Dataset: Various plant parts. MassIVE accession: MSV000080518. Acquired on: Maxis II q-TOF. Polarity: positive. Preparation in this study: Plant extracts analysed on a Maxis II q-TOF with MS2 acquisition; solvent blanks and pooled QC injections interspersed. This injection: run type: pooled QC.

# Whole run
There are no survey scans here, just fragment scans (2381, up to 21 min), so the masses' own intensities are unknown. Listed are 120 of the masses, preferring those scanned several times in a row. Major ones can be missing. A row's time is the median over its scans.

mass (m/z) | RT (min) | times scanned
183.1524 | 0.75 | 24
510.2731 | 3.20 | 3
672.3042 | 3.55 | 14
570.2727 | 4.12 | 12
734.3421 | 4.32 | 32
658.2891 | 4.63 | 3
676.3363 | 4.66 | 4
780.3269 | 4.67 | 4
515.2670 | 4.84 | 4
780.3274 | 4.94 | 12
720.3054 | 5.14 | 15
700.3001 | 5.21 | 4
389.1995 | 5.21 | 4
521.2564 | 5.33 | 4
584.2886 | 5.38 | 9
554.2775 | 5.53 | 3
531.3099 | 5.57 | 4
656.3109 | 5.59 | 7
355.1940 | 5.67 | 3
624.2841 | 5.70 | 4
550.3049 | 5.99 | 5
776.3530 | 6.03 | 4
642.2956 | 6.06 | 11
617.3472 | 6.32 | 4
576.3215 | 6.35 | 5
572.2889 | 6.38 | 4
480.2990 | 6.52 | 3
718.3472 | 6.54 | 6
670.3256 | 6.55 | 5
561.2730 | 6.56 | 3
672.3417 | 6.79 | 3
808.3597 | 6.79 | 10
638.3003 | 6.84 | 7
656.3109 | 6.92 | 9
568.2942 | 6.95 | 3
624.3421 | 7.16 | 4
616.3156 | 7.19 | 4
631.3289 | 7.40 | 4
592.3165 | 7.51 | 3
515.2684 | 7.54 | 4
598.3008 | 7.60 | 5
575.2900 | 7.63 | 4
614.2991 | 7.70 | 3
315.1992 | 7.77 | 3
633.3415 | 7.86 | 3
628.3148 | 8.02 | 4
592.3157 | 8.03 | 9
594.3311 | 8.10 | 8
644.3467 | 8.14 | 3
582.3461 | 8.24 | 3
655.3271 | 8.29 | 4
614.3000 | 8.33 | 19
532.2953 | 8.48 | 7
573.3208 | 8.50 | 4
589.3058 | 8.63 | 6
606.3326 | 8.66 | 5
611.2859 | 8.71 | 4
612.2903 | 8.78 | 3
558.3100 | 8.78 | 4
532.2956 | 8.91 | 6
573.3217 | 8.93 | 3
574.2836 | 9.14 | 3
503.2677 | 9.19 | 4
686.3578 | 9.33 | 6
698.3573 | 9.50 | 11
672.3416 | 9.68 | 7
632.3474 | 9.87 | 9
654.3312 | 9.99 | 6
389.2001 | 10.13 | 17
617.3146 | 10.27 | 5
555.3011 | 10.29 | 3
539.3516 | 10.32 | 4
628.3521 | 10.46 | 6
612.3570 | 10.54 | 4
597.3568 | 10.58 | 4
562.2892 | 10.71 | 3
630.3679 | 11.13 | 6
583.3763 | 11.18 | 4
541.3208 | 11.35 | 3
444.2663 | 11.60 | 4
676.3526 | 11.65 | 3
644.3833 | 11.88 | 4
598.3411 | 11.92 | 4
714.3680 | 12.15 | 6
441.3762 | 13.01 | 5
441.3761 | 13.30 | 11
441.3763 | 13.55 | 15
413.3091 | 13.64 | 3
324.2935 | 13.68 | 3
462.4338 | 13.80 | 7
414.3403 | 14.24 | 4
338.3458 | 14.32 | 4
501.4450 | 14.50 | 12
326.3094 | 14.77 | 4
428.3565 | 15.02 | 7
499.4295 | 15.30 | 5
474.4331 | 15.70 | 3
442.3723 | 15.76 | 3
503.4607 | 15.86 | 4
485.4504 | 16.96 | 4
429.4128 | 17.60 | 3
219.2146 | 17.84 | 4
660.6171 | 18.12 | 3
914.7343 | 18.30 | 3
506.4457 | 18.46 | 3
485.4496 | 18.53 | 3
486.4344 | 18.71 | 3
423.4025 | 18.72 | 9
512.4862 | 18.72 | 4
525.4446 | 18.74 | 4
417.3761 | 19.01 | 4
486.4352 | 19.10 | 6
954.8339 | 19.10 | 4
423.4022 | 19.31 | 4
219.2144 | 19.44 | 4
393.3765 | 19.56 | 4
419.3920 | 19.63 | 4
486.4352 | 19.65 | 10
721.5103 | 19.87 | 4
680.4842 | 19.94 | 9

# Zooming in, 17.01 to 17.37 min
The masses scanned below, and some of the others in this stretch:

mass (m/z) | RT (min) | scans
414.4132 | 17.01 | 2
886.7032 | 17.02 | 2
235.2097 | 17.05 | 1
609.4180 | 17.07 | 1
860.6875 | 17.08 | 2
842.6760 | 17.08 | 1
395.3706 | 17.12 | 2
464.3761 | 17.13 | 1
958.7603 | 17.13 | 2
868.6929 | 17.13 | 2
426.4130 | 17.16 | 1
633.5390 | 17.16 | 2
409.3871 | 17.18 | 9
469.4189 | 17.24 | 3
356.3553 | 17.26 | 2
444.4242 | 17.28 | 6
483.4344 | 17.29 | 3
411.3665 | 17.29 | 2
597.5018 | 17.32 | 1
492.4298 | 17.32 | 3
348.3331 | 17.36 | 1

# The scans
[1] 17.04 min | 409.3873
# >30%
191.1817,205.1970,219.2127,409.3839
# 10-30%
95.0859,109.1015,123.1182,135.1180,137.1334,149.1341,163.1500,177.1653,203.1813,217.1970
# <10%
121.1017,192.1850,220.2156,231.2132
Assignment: Tentative composition C30H49+. This scan alone may not settle the call. (p = 0.89).
Assigned peaks:
  m/z 409.3839 precursor
  m/z 219.2127 C16H27+ (loss of C14H22)
  m/z 217.1970 C16H25+ (loss of C14H24)
  m/z 205.1970 C15H25+
  m/z 203.1813 C15H23+
  m/z 177.1653 C13H21+
  m/z 149.1341 C11H17+
  m/z 137.1334 C10H17+
  m/z 135.1180 C10H15+
  m/z 123.1182 C9H15+
  m/z 121.1017 C9H13+
  m/z 109.1015 C8H13+
  m/z 95.0859 C7H11+

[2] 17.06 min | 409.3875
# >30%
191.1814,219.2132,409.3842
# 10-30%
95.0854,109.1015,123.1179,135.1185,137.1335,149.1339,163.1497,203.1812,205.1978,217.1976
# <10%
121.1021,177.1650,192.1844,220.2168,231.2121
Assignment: Composition C30H49+; not identified further. This scan alone may not settle the call.

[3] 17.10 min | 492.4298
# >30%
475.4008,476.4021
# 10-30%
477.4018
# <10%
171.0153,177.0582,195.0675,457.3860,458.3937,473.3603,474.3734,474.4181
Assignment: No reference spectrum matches. Ranked ion formulas (unconfirmed): C27H58NO6+ 0.50. Losses from the precursor: NH3 to 475.4008.

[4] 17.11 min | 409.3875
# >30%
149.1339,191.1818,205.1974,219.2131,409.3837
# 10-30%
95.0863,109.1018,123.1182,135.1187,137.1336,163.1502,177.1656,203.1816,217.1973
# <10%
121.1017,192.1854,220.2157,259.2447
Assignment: Composition C30H49+; not identified further. This scan alone may not settle the call. Some main peaks are unassigned, so the spectrum may be mixed.

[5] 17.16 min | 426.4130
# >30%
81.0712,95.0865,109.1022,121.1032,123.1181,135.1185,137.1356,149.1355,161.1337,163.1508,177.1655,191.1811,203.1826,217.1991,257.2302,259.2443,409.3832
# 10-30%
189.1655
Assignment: Tentative composition C30H52N+. Another ion of the same compound would help confirm this. (p = 0.74).
Assigned peaks:
  m/z 409.3832 C30H49+ (loss of NH3)
  m/z 259.2443 C19H31+ (loss of C11H21N)
  m/z 191.1811 C14H23+
  m/z 189.1655 C14H21+
  m/z 177.1655 C13H21+
  m/z 161.1337 C12H17+
  m/z 123.1181 C9H15+
  m/z 109.1022 C8H13+
  m/z 95.0865 C7H11+
  m/z 81.0712 C6H9+

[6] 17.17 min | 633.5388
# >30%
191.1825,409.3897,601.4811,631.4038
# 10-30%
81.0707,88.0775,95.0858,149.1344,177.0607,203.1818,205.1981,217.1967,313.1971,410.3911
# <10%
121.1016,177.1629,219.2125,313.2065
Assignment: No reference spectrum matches. Formula: undetermined. By mass alone: 121.1016 C9H13+, 95.0858 C7H11+, 81.0707 C6H9+.

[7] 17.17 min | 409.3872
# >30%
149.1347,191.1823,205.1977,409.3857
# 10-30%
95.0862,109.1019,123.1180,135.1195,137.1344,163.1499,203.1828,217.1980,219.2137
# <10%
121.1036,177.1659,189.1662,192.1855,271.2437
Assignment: Tentative composition C30H49+. This scan alone may not settle the call. Some main peaks are unassigned, so the spectrum may be mixed.

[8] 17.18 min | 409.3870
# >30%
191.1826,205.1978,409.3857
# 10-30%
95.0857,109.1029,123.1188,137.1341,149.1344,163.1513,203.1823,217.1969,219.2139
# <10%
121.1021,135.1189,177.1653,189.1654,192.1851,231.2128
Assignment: Tentative composition C30H49+. This scan alone may not settle the call. Some main peaks are unassigned, so the spectrum may be mixed.

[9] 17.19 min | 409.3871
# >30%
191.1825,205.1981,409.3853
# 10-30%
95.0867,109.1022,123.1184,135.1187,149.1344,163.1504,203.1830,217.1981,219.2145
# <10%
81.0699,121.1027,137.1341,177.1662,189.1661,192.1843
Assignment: Tentative composition C30H49+. This scan alone may not settle the call. Some main peaks are unassigned, so the spectrum may be mixed.

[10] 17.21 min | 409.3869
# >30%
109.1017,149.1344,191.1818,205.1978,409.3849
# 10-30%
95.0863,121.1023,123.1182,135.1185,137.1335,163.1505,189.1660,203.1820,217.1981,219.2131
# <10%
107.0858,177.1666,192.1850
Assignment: Tentative composition C30H49+. This scan alone may not settle the call. Some main peaks are unassigned, so the spectrum may be mixed.

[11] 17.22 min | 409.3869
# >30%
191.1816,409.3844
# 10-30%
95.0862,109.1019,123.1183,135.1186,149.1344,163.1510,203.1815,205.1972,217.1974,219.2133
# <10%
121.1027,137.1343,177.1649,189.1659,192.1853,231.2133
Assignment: Tentative composition C30H49+. This scan alone may not settle the call. Some main peaks are unassigned, so the spectrum may be mixed.

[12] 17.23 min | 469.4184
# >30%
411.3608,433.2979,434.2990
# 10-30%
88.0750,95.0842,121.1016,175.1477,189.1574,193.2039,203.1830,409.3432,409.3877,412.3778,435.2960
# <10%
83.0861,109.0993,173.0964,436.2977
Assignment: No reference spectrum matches. Formula: undetermined. By mass alone: 121.1016 C9H13+, 88.0750 C4H10NO+, 83.0861 C6H11+.

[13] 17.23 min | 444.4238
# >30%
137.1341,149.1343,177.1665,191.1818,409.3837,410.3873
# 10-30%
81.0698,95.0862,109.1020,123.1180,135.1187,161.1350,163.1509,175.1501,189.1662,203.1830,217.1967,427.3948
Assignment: C30H54NO+; most likely C30H50O as [M+NH4]+. No structure assigned. (p = 0.88).
Assigned peaks:
  m/z 427.3948 C30H51O+ (loss of NH3)
  m/z 409.3837 C30H49+ (loss of H2O + NH3)
  m/z 217.1967 C16H25+
  m/z 137.1341 C10H17+
  m/z 123.1180 C9H15+
  m/z 109.1020 C8H13+
  m/z 95.0862 C7H11+
  m/z 81.0698 C6H9+

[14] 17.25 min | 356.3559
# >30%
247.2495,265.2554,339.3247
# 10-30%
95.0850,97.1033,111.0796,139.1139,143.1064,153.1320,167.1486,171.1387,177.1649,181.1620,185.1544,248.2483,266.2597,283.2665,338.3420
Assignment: Composition C22H46NO2+; not identified further. This scan alone may not settle the call.

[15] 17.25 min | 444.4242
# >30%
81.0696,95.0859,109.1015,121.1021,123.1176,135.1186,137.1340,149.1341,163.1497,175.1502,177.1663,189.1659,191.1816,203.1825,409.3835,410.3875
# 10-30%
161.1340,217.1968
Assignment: C30H54NO+; most likely C30H50O as [M+NH4]+. No structure assigned. This scan alone may not settle the call. (p = 0.79).
Assigned peaks:
  m/z 409.3835 C30H49+ (loss of H2O + NH3)
  m/z 217.1968 C16H25+
  m/z 163.1497 C12H19+
  m/z 161.1340 C12H17+
  m/z 149.1341 C11H17+
  m/z 137.1340 C10H17+
  m/z 123.1176 C9H15+
  m/z 121.1021 C9H13+
  m/z 109.1015 C8H13+
  m/z 95.0859 C7H11+
  m/z 81.0696 C6H9+

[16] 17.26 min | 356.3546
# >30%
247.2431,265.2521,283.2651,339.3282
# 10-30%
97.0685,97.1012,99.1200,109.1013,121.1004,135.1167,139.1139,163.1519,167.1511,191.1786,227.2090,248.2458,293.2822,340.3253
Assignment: Composition C22H46NO2+; not identified further. Some main peaks are unassigned, so the spectrum may be mixed.

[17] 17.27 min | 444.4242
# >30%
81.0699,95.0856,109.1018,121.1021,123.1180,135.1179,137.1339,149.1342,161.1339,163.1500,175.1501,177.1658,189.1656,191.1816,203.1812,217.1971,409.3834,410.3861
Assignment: C30H54NO+; most likely C30H50O as [M+NH4]+. No structure assigned. This scan alone may not settle the call. (p = 0.74).
Assigned peaks:
  m/z 409.3834 C30H49+ (loss of H2O + NH3)
  m/z 217.1971 C16H25+
  m/z 203.1812 C15H23+
  m/z 189.1656 C14H21+
  m/z 161.1339 C12H17+
  m/z 137.1339 C10H17+
  m/z 135.1179 C10H15+
  m/z 123.1180 C9H15+
  m/z 121.1021 C9H13+
  m/z 109.1018 C8H13+
  m/z 95.0856 C7H11+
  m/z 81.0699 C6H9+

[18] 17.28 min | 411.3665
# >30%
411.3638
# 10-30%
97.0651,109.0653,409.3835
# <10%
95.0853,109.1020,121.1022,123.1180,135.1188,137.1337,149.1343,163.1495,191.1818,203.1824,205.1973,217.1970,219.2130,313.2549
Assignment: C29H47O+; most likely C29H46O as [M+H]+. No structure assigned. (p = 0.99).
Assigned peaks:
  m/z 411.3638 precursor
  m/z 313.2549 C22H33O+ (loss of C7H14)
  m/z 217.1970 C16H25+ (loss of C13H22O)
  m/z 163.1495 C12H19+
  m/z 137.1337 C10H17+
  m/z 123.1180 C9H15+
  m/z 121.1022 C9H13+
  m/z 109.1020 C8H13+
  m/z 109.0653 C7H9O+
  m/z 97.0651 C6H9O+
  m/z 95.0853 C7H11+

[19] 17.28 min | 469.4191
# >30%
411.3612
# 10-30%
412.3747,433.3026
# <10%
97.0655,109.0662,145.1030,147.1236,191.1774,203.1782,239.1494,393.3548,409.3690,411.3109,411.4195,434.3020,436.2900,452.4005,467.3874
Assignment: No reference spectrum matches. Ranked ion formulas (unconfirmed): C31H53N2O+ 0.09. By mass alone: 109.0662 C7H9O+.

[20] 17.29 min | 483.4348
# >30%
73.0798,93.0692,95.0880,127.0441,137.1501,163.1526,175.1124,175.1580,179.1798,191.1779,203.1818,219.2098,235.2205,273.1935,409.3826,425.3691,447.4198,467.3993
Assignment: Tentative composition C32H55N2O+. This scan alone may not settle the call.

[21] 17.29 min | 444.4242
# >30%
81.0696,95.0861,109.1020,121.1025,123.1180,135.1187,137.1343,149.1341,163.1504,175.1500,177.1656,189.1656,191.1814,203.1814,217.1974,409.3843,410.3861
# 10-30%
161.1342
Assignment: Tentative composition C30H54NO+. This scan alone may not settle the call. Some main peaks are unassigned, so the spectrum may be mixed.

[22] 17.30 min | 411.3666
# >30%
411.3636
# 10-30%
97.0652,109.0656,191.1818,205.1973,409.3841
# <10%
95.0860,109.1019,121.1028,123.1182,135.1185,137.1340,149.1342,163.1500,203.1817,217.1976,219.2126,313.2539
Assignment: Tentative composition C29H47O+. This scan alone may not settle the call.

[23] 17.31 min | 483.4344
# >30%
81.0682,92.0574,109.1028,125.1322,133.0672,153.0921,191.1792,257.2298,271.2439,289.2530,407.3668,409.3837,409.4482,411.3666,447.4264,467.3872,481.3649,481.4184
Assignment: Tentative composition C32H55N2O+. This scan alone may not settle the call.

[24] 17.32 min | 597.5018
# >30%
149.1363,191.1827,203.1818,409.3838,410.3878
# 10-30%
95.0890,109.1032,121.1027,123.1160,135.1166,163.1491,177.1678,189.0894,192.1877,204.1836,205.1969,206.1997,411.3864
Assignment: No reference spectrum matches. Formula: undetermined. By mass alone: 163.1491 C12H19+, 121.1027 C9H13+.

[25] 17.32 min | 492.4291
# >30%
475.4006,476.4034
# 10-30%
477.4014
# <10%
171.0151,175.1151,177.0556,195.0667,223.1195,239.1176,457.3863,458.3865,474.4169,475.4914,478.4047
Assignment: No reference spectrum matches. Ranked ion formulas (unconfirmed): C27H58NO6+ 0.52. If C27H58NO6+: assigned product ions: 475.4006 C27H55O6+, 457.3863 C27H53O5+. Losses from the precursor: NH3 to 475.4006.

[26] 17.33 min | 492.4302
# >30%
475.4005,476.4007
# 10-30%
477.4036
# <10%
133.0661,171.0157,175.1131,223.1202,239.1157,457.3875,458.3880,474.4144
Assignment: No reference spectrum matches. Ranked ion formulas (unconfirmed): C27H58NO6+ 0.13. Losses from the precursor: NH3 to 475.4005.

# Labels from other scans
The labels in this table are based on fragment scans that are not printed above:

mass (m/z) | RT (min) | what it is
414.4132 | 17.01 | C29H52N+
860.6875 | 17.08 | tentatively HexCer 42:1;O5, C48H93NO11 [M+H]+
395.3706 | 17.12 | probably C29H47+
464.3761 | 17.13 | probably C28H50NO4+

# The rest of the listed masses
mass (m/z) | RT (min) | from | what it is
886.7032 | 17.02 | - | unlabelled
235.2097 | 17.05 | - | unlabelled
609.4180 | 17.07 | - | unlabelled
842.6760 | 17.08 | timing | probably [M+H-H2O]+ of the molecule that gives 860.6875 (tentatively HexCer 42:1;O5)
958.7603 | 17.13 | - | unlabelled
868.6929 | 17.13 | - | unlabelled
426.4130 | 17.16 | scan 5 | tentatively C30H52N+
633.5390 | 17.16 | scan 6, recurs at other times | unlabelled (perhaps background, or a peak's tail)
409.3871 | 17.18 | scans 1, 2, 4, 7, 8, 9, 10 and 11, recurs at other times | tentatively C30H49+ (perhaps background, or a peak's tail)
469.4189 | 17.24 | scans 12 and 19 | unlabelled
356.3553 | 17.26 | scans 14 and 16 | probably C22H46NO2+
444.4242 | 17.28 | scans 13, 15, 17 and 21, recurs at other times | probably C30H50O [M+NH4]+ (perhaps background, or a peak's tail)
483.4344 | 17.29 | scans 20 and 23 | tentatively C32H55N2O+
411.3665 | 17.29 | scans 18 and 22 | probably C29H46O [M+H]+
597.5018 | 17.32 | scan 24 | unlabelled
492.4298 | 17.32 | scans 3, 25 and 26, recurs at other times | unlabelled (perhaps background, or a peak's tail)
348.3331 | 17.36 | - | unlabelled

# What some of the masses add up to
- At 17.08 min, 2 masses probably come from one molecule, tentatively HexCer 42:1;O5 (C48H93NO11): 860.6875 [M+H]+ and 842.6760 [M+H-H2O]+.